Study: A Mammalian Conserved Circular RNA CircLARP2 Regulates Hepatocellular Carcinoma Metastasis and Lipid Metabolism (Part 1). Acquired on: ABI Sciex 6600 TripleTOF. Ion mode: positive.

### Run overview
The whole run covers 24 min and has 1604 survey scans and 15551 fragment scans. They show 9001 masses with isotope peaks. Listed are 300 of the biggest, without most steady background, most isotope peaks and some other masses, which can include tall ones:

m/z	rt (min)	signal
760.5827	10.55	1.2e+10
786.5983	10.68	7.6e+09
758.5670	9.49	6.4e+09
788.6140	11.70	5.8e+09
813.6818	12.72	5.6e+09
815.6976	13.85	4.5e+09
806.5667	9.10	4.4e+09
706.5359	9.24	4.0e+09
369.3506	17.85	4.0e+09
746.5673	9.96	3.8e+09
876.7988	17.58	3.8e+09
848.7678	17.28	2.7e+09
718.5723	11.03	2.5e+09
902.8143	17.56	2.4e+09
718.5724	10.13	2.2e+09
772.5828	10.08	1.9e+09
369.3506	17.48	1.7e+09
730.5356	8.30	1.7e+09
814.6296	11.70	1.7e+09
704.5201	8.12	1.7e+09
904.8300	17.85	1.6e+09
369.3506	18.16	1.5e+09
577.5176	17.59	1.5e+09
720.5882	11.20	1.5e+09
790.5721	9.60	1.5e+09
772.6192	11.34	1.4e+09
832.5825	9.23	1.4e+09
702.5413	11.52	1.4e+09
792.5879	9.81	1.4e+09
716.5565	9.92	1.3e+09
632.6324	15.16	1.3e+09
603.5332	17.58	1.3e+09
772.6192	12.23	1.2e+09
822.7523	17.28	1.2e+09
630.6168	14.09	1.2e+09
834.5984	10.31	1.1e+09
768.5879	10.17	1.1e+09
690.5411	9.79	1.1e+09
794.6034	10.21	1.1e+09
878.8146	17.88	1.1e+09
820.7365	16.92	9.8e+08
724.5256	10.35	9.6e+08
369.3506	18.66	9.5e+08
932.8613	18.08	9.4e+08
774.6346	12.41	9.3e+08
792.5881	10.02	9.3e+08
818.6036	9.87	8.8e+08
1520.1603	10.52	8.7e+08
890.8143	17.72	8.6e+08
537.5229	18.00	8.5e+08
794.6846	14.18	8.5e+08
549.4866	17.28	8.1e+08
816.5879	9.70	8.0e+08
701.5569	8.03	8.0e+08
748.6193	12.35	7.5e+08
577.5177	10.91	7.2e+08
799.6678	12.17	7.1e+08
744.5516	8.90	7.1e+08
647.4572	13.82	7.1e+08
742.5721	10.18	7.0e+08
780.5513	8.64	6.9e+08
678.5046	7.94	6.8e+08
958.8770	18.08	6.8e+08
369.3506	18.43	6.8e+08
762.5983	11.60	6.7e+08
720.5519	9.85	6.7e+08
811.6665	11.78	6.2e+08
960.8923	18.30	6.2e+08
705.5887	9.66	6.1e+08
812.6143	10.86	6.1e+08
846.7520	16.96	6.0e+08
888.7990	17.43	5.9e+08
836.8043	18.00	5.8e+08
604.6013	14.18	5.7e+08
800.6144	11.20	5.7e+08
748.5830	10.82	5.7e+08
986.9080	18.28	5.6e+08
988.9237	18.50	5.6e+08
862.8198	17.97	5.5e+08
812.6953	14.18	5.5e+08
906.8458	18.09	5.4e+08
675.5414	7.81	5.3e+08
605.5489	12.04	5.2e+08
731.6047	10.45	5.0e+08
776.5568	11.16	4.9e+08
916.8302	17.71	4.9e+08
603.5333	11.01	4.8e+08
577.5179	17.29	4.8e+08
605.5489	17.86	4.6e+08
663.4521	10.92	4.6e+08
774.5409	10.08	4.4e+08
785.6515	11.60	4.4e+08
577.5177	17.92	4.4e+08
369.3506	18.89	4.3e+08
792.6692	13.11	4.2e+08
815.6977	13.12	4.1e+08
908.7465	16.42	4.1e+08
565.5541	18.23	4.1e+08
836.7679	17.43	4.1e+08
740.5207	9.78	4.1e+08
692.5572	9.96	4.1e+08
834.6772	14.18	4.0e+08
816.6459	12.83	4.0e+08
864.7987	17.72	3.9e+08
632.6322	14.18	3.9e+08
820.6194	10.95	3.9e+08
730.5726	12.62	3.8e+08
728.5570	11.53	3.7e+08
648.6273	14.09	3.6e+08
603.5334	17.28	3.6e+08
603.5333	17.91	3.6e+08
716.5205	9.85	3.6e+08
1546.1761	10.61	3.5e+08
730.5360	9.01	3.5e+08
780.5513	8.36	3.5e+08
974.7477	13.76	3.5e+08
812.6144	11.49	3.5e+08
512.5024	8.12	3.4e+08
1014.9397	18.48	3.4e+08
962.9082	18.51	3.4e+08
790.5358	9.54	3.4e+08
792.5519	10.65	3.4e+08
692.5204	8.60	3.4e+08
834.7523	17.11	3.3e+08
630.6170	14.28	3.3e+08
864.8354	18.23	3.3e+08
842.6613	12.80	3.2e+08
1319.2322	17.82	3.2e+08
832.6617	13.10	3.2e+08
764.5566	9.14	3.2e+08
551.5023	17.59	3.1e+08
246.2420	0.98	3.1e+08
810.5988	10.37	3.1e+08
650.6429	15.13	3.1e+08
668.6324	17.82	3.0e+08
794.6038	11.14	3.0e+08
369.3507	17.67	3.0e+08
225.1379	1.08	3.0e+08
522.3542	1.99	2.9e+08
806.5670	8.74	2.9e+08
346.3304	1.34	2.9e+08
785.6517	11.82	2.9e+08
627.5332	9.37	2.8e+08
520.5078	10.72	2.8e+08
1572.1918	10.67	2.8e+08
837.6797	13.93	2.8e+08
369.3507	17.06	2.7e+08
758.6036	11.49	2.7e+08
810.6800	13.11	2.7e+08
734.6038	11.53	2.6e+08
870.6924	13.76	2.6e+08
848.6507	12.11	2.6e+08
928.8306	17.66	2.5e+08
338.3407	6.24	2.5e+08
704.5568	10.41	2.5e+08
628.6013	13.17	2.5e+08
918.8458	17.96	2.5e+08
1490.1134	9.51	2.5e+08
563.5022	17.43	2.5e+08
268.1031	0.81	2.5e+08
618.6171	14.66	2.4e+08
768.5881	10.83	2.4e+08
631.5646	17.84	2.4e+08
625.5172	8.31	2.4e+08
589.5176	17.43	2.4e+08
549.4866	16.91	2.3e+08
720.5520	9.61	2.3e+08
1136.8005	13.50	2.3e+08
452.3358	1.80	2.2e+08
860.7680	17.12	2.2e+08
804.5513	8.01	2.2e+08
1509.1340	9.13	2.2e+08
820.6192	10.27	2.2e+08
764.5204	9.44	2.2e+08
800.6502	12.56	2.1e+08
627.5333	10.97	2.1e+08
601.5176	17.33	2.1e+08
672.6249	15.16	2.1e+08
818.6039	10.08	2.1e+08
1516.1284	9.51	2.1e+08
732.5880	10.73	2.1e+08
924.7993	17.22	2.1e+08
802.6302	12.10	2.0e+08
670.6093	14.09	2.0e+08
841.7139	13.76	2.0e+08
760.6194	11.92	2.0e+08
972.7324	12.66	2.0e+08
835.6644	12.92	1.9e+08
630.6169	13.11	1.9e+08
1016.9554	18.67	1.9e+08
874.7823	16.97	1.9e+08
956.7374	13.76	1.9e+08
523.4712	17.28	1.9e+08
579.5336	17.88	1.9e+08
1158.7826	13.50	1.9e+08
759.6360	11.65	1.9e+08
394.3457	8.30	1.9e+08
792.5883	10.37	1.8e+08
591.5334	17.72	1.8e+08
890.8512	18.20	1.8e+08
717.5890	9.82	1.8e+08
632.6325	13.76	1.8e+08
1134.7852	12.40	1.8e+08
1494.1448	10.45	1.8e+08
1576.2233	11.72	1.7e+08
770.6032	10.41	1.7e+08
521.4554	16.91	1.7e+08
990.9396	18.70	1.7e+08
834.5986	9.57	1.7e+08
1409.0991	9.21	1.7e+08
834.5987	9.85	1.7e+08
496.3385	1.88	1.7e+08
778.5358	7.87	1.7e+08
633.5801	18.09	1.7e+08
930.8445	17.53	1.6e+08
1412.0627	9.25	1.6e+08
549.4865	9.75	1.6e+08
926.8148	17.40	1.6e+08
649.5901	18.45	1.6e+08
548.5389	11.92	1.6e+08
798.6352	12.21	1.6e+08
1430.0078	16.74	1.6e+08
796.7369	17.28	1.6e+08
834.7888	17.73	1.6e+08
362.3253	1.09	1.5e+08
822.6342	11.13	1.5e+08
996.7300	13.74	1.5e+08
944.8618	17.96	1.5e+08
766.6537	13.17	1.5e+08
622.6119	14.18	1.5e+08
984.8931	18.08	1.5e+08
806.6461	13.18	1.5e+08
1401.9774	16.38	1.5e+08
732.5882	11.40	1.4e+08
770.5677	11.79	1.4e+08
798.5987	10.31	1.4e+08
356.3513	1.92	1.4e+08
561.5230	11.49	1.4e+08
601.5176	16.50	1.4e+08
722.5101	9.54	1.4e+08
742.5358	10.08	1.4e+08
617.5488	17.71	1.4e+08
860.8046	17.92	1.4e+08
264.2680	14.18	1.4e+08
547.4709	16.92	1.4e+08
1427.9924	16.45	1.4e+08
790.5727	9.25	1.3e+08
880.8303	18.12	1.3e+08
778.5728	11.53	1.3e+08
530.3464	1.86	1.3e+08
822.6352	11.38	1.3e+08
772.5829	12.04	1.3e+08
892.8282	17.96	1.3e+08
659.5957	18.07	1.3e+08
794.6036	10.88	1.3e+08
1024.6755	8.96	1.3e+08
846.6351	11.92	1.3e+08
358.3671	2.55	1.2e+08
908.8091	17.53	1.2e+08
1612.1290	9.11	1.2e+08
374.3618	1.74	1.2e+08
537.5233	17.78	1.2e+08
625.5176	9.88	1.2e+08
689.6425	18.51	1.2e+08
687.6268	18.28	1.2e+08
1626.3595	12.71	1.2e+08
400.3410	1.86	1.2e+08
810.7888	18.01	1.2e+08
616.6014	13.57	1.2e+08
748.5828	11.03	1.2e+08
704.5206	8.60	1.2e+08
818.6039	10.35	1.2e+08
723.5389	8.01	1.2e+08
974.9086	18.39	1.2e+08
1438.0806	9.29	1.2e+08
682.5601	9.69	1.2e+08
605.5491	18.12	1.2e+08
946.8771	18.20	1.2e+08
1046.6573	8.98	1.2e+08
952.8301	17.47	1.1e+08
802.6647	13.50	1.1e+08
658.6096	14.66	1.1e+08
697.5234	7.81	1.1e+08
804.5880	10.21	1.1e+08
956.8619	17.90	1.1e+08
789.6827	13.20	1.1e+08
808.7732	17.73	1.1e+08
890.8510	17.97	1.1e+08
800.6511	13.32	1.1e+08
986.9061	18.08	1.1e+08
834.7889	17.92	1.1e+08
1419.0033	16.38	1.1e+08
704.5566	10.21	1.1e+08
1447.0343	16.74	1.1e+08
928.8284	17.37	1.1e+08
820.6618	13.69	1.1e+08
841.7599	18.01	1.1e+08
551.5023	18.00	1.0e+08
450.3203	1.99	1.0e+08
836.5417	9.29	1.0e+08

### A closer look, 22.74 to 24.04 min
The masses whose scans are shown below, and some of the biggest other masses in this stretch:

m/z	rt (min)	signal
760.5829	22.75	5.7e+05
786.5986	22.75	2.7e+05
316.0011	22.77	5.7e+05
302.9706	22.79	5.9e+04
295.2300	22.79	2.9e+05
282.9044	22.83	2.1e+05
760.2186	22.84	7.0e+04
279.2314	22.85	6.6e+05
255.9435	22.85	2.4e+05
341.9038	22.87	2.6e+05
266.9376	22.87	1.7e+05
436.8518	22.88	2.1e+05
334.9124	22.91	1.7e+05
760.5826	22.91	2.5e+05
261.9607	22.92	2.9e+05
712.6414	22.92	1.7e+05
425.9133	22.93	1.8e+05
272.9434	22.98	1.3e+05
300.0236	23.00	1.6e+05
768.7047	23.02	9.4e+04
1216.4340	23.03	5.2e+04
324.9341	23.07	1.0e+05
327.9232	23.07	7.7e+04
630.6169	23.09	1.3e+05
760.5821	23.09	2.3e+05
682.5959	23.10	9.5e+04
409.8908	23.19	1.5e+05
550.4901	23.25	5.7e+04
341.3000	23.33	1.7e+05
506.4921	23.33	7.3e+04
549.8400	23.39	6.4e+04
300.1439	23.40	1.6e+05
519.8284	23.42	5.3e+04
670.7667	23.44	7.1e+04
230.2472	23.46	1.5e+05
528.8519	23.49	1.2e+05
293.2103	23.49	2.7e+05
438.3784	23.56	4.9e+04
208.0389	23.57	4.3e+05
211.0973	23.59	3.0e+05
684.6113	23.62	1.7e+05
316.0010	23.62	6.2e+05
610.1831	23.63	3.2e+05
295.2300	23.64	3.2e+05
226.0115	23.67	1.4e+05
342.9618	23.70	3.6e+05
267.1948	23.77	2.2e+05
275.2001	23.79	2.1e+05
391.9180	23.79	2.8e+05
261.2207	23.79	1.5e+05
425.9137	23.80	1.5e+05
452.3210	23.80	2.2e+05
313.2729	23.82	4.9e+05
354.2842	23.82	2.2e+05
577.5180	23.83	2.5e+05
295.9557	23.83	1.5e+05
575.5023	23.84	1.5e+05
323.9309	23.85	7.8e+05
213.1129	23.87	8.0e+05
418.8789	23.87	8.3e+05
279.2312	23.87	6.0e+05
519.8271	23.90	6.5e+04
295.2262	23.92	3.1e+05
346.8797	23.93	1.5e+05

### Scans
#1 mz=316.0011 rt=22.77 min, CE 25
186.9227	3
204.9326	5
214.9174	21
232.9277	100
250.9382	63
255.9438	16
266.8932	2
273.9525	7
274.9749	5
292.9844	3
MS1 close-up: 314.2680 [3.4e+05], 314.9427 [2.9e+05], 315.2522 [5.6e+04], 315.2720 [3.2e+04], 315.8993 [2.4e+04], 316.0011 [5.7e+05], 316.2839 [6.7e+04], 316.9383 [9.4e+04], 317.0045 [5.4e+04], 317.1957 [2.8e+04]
Likely inorganic or metal-containing ion.

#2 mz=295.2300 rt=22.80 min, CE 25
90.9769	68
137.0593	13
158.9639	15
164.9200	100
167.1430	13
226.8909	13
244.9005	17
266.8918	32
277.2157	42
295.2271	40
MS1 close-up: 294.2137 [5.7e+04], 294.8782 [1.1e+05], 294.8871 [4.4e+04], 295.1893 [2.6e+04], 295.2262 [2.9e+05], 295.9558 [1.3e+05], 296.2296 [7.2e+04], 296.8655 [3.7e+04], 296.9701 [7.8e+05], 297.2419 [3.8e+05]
No confident formula. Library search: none.

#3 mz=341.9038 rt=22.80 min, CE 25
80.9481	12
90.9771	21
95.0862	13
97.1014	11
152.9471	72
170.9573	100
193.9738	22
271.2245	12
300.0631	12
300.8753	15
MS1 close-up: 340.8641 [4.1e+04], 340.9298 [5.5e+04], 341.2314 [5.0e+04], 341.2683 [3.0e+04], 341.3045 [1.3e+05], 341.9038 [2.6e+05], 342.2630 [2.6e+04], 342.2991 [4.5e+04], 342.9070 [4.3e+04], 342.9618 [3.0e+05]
Likely inorganic or metal-containing ion.

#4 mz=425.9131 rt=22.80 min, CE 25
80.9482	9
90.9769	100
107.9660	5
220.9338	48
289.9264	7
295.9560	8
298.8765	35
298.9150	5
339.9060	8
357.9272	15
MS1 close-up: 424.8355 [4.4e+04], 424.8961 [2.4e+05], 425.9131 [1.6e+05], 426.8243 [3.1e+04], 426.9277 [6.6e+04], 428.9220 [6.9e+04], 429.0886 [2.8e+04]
Likely inorganic or metal-containing ion.

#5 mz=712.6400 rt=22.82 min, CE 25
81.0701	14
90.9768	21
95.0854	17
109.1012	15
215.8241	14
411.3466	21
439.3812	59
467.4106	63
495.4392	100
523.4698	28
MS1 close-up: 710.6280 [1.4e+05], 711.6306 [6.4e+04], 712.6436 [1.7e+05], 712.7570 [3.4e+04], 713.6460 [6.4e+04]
Composition C43H86NO6+; not identified further.

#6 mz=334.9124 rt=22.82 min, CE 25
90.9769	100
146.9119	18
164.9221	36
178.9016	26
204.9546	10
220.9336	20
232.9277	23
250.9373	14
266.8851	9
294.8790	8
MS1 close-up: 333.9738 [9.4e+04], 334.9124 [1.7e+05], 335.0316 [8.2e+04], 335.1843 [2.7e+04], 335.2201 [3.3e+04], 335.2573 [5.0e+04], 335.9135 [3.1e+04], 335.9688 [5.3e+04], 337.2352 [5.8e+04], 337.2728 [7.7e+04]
Likely inorganic or metal-containing ion. The spectrum may be mixed.

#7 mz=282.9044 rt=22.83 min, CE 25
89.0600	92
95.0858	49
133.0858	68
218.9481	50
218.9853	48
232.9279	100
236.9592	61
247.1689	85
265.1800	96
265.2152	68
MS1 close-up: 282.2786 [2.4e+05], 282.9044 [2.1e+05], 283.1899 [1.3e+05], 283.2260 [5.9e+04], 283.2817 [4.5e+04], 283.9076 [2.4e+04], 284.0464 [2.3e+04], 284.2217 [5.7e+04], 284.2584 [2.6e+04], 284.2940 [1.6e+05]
No confident formula. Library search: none. The spectrum may be mixed.

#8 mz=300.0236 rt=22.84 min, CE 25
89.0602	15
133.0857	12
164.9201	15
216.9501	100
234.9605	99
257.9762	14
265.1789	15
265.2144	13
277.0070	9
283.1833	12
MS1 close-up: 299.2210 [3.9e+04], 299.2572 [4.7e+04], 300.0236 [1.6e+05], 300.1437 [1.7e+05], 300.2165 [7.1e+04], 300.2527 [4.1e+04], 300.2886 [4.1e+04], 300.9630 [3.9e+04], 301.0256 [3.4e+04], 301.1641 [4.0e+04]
By mass alone: 89.0602 C4H9O2+. No confident formula. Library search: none. The spectrum may be mixed.

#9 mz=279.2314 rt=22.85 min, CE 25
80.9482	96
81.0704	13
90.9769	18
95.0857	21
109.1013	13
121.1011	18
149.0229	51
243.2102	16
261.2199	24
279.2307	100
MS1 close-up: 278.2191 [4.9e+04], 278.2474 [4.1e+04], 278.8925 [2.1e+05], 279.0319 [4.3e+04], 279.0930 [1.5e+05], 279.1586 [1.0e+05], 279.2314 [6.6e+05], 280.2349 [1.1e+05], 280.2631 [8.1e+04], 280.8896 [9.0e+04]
Composition C18H31O2+; not identified further.

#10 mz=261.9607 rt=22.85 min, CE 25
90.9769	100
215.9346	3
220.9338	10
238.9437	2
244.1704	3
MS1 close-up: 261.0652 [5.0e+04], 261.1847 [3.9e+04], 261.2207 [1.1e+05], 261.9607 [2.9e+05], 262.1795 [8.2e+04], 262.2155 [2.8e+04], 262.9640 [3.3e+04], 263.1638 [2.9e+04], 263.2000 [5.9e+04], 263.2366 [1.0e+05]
Likely inorganic or metal-containing ion.

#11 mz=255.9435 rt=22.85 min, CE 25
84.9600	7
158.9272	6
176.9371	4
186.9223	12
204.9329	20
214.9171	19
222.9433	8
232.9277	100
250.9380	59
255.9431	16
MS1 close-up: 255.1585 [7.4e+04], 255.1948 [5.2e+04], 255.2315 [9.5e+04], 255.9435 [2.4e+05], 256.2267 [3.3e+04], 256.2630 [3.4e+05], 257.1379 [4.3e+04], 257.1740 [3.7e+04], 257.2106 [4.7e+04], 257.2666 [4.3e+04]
Likely inorganic or metal-containing ion. The spectrum may be mixed.

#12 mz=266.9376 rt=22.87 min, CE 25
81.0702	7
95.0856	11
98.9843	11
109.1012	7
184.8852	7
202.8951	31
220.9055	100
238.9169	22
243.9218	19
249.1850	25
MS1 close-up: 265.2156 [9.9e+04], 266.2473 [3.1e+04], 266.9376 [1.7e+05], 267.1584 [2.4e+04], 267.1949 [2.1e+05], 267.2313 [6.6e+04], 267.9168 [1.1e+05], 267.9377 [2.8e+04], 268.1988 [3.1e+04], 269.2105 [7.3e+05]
Likely inorganic or metal-containing ion. This scan alone may not settle the call. The spectrum may be mixed.

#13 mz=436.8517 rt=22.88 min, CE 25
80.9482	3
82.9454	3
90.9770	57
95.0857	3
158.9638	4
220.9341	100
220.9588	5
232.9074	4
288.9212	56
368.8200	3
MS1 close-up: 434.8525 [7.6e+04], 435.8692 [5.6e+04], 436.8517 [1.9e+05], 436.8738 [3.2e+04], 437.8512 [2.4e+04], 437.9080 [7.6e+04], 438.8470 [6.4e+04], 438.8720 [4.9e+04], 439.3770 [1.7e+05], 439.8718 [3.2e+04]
Likely inorganic or metal-containing ion.

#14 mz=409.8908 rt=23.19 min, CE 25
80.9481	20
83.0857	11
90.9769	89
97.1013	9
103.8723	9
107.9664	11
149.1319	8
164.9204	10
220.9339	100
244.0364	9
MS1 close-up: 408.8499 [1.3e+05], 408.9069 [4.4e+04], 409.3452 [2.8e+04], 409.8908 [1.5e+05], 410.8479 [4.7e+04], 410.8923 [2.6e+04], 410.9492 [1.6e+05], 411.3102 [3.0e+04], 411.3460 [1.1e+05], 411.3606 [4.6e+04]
Likely inorganic or metal-containing ion.

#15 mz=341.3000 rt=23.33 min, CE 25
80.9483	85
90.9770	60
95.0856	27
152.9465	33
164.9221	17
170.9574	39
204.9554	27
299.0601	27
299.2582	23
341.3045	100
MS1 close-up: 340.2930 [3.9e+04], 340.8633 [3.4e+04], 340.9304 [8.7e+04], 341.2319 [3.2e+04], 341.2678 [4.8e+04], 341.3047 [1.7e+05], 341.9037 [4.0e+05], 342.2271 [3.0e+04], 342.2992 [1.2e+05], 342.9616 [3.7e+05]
By mass alone: 95.0856 C7H11+. No confident formula. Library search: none.

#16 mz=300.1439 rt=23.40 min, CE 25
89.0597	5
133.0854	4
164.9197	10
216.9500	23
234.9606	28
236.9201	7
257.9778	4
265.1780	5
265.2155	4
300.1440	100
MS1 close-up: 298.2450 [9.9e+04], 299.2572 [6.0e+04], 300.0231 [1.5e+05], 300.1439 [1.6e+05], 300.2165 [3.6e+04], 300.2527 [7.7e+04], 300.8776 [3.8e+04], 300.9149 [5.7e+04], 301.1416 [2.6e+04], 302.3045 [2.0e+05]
By mass alone: 89.0597 C4H9O2+. No confident formula. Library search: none. The spectrum may be mixed.

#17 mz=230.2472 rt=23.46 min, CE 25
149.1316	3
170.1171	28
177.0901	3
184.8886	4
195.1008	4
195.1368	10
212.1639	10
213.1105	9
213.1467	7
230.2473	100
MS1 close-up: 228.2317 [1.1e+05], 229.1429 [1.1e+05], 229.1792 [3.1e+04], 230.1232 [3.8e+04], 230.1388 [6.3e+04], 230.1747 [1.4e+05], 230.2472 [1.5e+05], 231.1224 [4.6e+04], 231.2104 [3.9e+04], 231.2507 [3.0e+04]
No confident formula. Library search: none. The spectrum may be mixed.

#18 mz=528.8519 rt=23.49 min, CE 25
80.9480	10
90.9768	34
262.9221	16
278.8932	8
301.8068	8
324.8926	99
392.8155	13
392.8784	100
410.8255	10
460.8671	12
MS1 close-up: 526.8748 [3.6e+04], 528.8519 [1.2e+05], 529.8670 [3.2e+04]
Likely inorganic or metal-containing ion.

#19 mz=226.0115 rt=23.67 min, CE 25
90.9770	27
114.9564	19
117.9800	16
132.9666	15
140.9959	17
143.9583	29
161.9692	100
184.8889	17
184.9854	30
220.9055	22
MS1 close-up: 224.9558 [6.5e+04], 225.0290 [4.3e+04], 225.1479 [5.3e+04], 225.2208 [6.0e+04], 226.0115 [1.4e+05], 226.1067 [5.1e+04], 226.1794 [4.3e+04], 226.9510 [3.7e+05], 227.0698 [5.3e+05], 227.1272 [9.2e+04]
Likely inorganic or metal-containing ion. The spectrum may be mixed.

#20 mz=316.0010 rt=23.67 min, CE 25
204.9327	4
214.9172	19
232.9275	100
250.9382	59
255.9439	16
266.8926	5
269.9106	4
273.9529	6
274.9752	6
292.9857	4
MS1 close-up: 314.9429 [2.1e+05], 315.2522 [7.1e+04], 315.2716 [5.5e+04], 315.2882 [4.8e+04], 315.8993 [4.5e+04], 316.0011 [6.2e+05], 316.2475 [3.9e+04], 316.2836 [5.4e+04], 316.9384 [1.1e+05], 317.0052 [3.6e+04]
Likely inorganic or metal-containing ion.

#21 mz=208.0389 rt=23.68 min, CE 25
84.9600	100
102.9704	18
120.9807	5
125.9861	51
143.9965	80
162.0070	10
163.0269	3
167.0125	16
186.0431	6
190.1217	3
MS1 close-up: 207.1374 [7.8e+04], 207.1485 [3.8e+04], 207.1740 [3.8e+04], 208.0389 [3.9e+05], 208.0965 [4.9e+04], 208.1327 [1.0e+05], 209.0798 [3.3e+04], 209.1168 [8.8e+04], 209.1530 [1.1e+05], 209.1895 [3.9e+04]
Reads as calcium adduct ion (CaC7H10N3O2+).

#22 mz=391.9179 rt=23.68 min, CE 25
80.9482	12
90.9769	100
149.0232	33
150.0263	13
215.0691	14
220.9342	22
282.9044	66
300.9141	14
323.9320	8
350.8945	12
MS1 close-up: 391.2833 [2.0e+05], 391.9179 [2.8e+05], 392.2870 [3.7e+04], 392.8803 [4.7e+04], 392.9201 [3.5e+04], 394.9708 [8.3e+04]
Likely inorganic or metal-containing ion.

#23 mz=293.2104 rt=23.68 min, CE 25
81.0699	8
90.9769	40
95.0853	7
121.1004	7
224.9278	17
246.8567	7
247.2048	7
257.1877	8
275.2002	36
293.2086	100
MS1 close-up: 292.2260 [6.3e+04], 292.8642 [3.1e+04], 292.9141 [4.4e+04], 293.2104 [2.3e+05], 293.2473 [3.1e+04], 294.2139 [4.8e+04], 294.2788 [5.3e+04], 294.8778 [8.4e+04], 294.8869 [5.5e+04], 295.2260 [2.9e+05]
Mass differences fit H2O to 275.2002, CH2O2 to 247.2048. By mass alone: 95.0853 C7H11+, 81.0699 C6H9+. No confident formula. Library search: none.

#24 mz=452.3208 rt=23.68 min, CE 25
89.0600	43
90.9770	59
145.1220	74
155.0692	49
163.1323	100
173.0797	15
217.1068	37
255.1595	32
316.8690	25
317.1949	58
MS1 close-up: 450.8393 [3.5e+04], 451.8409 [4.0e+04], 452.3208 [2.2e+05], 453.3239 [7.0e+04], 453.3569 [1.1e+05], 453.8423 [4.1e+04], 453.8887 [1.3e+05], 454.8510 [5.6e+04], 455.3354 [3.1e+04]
Likely Bis[2-(2-butoxyethoxy)ethyl] hexandioate, CCCCOCCOCCOC(=O)CCCCC(=O)OCCOCCOCCCC or a close isomer (C22H42O8, [M+NH4]+).

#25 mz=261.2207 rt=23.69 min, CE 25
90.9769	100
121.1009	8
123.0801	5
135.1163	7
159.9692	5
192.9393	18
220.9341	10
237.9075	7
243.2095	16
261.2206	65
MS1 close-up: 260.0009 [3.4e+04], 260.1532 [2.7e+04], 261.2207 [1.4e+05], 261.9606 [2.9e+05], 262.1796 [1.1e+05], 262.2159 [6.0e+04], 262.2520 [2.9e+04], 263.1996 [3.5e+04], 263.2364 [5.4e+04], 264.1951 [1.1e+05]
Best ion formula, uncertain: C18H29O+. May be an in-source fragment. Much of the strong signal is not assigned to this ion.

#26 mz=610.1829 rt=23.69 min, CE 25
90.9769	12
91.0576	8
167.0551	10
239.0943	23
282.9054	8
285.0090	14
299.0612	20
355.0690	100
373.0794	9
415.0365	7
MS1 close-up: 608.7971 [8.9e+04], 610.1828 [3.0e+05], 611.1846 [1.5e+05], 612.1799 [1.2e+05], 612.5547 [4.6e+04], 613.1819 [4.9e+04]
Likely siloxane background ion.

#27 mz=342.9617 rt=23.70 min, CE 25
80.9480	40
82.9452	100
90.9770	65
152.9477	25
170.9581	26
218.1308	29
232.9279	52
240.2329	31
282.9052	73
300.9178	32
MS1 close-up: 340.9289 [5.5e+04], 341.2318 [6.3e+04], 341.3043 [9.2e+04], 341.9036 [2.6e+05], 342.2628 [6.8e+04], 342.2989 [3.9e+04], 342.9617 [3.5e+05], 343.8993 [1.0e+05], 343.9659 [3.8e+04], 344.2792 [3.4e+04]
Likely inorganic or metal-containing ion.

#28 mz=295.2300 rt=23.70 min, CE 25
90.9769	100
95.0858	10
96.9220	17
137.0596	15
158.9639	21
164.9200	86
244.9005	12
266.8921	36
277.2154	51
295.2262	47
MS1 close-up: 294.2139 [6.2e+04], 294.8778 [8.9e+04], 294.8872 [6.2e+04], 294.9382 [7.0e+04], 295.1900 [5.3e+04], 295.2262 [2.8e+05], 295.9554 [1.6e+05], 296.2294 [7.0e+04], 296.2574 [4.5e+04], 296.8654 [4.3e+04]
By mass alone: 95.0858 C7H11+. No confident formula. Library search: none.

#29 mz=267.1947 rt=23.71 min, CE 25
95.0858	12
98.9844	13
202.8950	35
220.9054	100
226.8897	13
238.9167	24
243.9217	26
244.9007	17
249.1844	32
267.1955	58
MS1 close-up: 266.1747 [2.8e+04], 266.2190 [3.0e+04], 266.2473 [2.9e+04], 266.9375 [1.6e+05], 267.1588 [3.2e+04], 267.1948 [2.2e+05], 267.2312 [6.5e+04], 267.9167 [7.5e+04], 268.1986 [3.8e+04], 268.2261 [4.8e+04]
Best ion formula, uncertain: C16H27O3+. This scan alone may not settle the call. Much of the strong signal is not assigned to this ion. The spectrum may be mixed.

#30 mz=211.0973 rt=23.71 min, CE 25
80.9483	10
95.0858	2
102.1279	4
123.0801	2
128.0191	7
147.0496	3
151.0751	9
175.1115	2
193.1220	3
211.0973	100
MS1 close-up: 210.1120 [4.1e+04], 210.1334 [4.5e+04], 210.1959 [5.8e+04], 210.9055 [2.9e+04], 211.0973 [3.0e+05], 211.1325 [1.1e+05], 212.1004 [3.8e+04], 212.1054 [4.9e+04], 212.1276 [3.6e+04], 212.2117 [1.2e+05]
Best ion formula, uncertain: C11H15O4+.

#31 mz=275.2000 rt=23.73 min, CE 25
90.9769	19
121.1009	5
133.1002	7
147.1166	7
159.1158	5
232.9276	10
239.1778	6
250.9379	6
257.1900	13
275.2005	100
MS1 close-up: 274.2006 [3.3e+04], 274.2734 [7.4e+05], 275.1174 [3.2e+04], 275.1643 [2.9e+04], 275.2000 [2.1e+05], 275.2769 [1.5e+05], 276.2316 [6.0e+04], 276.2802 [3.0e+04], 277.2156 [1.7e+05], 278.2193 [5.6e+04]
Composition C18H27O2+; not identified further. The spectrum may be mixed.

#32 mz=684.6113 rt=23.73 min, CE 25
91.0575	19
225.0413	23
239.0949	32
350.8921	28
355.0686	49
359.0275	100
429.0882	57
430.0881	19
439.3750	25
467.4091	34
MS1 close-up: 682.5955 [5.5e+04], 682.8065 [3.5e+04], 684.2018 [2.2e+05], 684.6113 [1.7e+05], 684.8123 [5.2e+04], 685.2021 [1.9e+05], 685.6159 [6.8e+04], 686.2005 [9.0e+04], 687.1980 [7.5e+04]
Likely siloxane background ion. The spectrum may be mixed.

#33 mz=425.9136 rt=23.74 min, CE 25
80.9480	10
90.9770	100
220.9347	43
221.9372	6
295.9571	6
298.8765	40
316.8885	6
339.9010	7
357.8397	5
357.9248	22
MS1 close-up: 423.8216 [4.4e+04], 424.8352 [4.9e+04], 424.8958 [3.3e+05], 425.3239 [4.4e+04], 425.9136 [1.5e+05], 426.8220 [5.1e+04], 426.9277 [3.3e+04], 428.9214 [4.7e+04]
Likely inorganic or metal-containing ion.

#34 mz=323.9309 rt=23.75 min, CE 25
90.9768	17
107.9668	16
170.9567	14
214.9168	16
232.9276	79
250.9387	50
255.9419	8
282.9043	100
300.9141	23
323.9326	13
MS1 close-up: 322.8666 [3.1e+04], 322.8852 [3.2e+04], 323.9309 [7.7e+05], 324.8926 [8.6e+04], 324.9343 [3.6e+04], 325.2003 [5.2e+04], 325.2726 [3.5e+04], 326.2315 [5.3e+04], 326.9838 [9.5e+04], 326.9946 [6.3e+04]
Likely inorganic or metal-containing ion.

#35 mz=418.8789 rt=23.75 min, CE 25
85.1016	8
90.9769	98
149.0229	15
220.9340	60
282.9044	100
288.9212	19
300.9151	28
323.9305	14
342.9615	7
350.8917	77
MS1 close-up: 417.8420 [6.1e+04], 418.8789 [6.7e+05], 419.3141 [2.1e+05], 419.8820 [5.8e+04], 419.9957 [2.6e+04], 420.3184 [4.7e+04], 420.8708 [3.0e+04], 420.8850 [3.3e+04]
Likely inorganic or metal-containing ion.

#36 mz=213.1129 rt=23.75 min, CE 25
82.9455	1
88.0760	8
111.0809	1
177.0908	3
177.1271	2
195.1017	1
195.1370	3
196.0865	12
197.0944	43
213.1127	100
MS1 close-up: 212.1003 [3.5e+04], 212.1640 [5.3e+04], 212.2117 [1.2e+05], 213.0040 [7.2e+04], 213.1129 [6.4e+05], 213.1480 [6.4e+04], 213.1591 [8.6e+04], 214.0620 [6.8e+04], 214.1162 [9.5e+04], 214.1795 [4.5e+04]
Likely formula C12H12N4 ([M+H]+, ion C12H13N4+).
Candidates for C12H12N4 [M+H]+, with the chance of each: carbazole-3,6,9-triamine, Nc1ccc2c(c1)c1cc(N)ccc1n2N, p=12%; carbazole-2,7,9-triamine, Nc1ccc2c3ccc(N)cc3n(N)c2c1, p=10%; 5,10-dihydrophenazine-2,8-diamine, Nc1ccc2c(c1)Nc1cc(N)ccc1N2, p=5%; biphenylene-2,3,6,7-tetramine, Nc1cc2c(cc1N)-c1cc(N)c(N)cc1-2, p=5%; something else, p=68%
Fragment ions: m/z 213.1127 C12H13N4+ precursor; m/z 197.0944 C12H11N3+•; m/z 196.0865 C12H10N3+ (NH3 lost)

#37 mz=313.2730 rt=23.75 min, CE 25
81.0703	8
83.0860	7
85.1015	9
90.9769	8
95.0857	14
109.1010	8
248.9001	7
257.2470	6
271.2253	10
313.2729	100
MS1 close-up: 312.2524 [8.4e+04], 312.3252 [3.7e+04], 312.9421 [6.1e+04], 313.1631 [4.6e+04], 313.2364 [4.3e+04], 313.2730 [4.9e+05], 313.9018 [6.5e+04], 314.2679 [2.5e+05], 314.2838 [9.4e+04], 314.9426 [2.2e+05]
A weak lead: MG 16:0, C19H38O4, [M+H-H2O]+.
Fragment ions: m/z 313.2729 C19H37O3+ precursor; m/z 257.2470 C16H33O2+ (C3H4O lost); m/z 109.1010 C8H13+; m/z 95.0857 C7H11+; m/z 85.1015 C6H13+; m/z 83.0860 C6H11+; m/z 81.0703 C6H9+

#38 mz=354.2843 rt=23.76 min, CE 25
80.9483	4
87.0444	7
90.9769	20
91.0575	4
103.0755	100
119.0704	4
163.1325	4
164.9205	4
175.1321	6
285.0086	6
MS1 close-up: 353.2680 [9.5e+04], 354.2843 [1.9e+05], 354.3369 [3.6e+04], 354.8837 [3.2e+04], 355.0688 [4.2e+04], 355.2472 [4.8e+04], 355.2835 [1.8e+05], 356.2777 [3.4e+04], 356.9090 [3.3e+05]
Best ion formula, uncertain: C17H40NO6+.
Candidates for C17H36O6 [M+NH4]+, with the chance of each: CCCCOCCOCCOCOCCOCCOCCCC, p=34%; something else, p=66%
Fragment ions: m/z 175.1321 C9H19O3+; m/z 163.1325 C8H19O3+; m/z 103.0755 C5H11O2+; m/z 87.0444 C4H7O2+

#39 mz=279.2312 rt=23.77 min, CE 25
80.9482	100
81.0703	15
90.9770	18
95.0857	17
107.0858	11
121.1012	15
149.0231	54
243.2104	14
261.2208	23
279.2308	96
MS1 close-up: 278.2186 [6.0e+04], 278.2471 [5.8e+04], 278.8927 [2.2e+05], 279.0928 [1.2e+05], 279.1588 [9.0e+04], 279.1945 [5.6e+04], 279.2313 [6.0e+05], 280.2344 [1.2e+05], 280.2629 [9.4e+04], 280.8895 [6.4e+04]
Composition C18H31O2+; not identified further.

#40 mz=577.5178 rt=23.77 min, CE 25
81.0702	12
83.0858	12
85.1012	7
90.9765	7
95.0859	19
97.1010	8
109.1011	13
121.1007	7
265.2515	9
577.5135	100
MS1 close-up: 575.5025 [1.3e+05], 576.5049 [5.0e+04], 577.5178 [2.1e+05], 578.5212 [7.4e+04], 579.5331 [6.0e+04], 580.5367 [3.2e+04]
Candidate ion formulas, none certain: C37H69O4+, score 0.82. If C37H69O4+: peaks explained: 121.1007 C9H13+, 109.1011 C8H13+, 97.1010 C7H13+, 95.0859 C7H11+, 85.1012 C6H13+, 83.0858 C6H11+, 81.0702 C6H9+. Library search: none.

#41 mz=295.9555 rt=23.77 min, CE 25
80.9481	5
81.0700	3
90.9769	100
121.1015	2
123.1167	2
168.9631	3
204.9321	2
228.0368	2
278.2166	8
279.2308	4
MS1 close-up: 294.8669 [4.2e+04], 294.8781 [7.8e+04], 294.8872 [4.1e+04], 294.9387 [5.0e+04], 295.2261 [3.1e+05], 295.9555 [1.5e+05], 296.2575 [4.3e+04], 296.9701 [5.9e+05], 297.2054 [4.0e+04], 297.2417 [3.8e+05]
Likely inorganic or metal-containing ion.

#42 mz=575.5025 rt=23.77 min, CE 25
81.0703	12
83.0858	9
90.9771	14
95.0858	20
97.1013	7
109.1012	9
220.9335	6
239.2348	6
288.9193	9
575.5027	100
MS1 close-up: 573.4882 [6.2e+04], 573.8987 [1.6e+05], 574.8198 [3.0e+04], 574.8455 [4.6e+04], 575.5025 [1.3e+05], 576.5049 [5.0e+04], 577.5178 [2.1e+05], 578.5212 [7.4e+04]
Best ion formula, uncertain: C37H67O4+.

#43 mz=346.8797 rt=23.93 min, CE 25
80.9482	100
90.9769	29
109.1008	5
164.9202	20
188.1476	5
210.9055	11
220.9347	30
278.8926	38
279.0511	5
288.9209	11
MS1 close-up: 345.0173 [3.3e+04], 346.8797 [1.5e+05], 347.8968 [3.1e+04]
Likely inorganic or metal-containing ion.

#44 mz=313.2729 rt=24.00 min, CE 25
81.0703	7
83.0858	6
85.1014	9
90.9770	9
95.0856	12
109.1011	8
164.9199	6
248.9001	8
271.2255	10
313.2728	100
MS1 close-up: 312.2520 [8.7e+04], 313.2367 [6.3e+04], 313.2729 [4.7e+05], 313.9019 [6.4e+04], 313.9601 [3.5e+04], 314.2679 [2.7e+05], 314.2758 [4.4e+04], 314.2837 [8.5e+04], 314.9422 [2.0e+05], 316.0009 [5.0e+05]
Likely the lipid MG 16:0 (C19H38O4, [M+H-H2O]+).
Fragment ions: m/z 313.2728 C19H37O3+ precursor; m/z 109.1011 C8H13+; m/z 95.0856 C7H11+; m/z 85.1014 C6H13+; m/z 83.0858 C6H11+; m/z 81.0703 C6H9+

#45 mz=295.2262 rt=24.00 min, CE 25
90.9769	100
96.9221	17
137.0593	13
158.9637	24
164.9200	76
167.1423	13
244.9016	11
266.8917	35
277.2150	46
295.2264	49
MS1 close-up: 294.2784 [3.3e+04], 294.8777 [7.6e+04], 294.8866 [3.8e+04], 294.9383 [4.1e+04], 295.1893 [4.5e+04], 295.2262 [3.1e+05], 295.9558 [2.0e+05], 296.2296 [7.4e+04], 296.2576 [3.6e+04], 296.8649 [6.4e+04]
Likely formula C18H30O3 ([M+H]+, ion C18H31O3+). Much of the strong signal is not assigned to this ion.

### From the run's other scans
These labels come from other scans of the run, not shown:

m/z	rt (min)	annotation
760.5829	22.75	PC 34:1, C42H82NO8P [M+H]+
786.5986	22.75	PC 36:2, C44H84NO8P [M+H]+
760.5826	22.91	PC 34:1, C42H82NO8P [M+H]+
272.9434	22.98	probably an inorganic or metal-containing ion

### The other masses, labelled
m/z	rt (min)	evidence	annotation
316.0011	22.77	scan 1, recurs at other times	probably an inorganic or metal-containing ion (perhaps background, or a peak's tail)
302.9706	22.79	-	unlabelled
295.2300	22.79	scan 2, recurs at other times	unlabelled (perhaps background, or a peak's tail)
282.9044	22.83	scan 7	unlabelled
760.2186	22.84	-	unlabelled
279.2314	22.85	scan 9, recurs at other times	probably C18H31O2+ (perhaps background, or a peak's tail)
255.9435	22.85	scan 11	probably an inorganic or metal-containing ion
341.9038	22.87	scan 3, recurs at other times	probably an inorganic or metal-containing ion (perhaps background, or a peak's tail)
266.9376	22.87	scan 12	probably an inorganic or metal-containing ion
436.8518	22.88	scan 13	probably an inorganic or metal-containing ion
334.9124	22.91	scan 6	probably an inorganic or metal-containing ion
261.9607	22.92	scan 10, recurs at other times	probably an inorganic or metal-containing ion (perhaps background, or a peak's tail)
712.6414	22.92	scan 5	probably C43H86NO6+
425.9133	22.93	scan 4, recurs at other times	probably an inorganic or metal-containing ion (perhaps background, or a peak's tail)
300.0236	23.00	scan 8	unlabelled
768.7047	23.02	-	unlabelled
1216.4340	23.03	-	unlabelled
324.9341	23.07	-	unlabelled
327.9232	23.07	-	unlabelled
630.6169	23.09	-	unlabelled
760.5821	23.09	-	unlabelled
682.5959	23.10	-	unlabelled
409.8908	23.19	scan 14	probably an inorganic or metal-containing ion
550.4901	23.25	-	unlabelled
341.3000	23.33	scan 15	unlabelled
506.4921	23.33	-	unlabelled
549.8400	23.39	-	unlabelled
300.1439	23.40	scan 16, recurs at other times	unlabelled (perhaps background, or a peak's tail)
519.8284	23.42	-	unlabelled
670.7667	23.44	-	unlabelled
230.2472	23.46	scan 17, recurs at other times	unlabelled (perhaps background, or a peak's tail)
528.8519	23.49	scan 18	probably an inorganic or metal-containing ion
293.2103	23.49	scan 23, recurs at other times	unlabelled (perhaps background, or a peak's tail)
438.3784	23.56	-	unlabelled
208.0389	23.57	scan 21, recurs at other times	probably a calcium adduct ion (perhaps background, or a peak's tail)
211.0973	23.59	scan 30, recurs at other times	tentatively C11H15O4+ (perhaps background, or a peak's tail)
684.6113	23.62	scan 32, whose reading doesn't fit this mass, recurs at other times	unlabelled (perhaps background, or a peak's tail)
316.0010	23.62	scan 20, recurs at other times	probably an inorganic or metal-containing ion (perhaps background, or a peak's tail)
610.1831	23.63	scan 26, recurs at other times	probably a siloxane background ion (perhaps background, or a peak's tail)
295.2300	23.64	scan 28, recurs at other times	unlabelled (perhaps background, or a peak's tail)
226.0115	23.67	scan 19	probably an inorganic or metal-containing ion
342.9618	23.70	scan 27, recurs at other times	probably an inorganic or metal-containing ion (perhaps background, or a peak's tail)
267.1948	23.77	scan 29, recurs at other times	tentatively C16H27O3+ (the spectrum may be mixed) (perhaps background, or a peak's tail)
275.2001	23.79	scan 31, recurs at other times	probably C18H27O2+ (the spectrum may be mixed) (perhaps background, or a peak's tail)
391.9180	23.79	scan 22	probably an inorganic or metal-containing ion
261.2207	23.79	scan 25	tentatively C18H29O+ (the spectrum may be mixed)
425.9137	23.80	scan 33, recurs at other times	probably an inorganic or metal-containing ion (perhaps background, or a peak's tail)
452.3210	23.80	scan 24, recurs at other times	likely Bis[2-(2-butoxyethoxy)ethyl] hexandioate or an isomer, C22H42O8 [M+NH4]+, usually a lab contaminant (perhaps background, or a peak's tail)
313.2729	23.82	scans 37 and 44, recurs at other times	likely MG 16:0, C19H38O4 [M+H-H2O]+ (perhaps background, or a peak's tail)
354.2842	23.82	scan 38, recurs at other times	tentatively C17H40NO6+ (perhaps background, or a peak's tail)
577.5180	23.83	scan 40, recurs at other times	unlabelled (perhaps background, or a peak's tail)
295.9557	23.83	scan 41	probably an inorganic or metal-containing ion
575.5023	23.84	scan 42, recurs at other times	tentatively C37H67O4+ (perhaps background, or a peak's tail)
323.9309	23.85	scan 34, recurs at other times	probably an inorganic or metal-containing ion (perhaps background, or a peak's tail)
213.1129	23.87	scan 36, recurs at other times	probably C12H12N4 [M+H]+ (perhaps background, or a peak's tail)
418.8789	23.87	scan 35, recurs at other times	probably an inorganic or metal-containing ion (perhaps background, or a peak's tail)
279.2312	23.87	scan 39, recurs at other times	probably C18H31O2+ (perhaps background, or a peak's tail)
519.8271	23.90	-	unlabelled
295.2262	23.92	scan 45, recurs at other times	probably C18H30O3 [M+H]+ (the spectrum may be mixed) (perhaps background, or a peak's tail)
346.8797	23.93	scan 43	probably an inorganic or metal-containing ion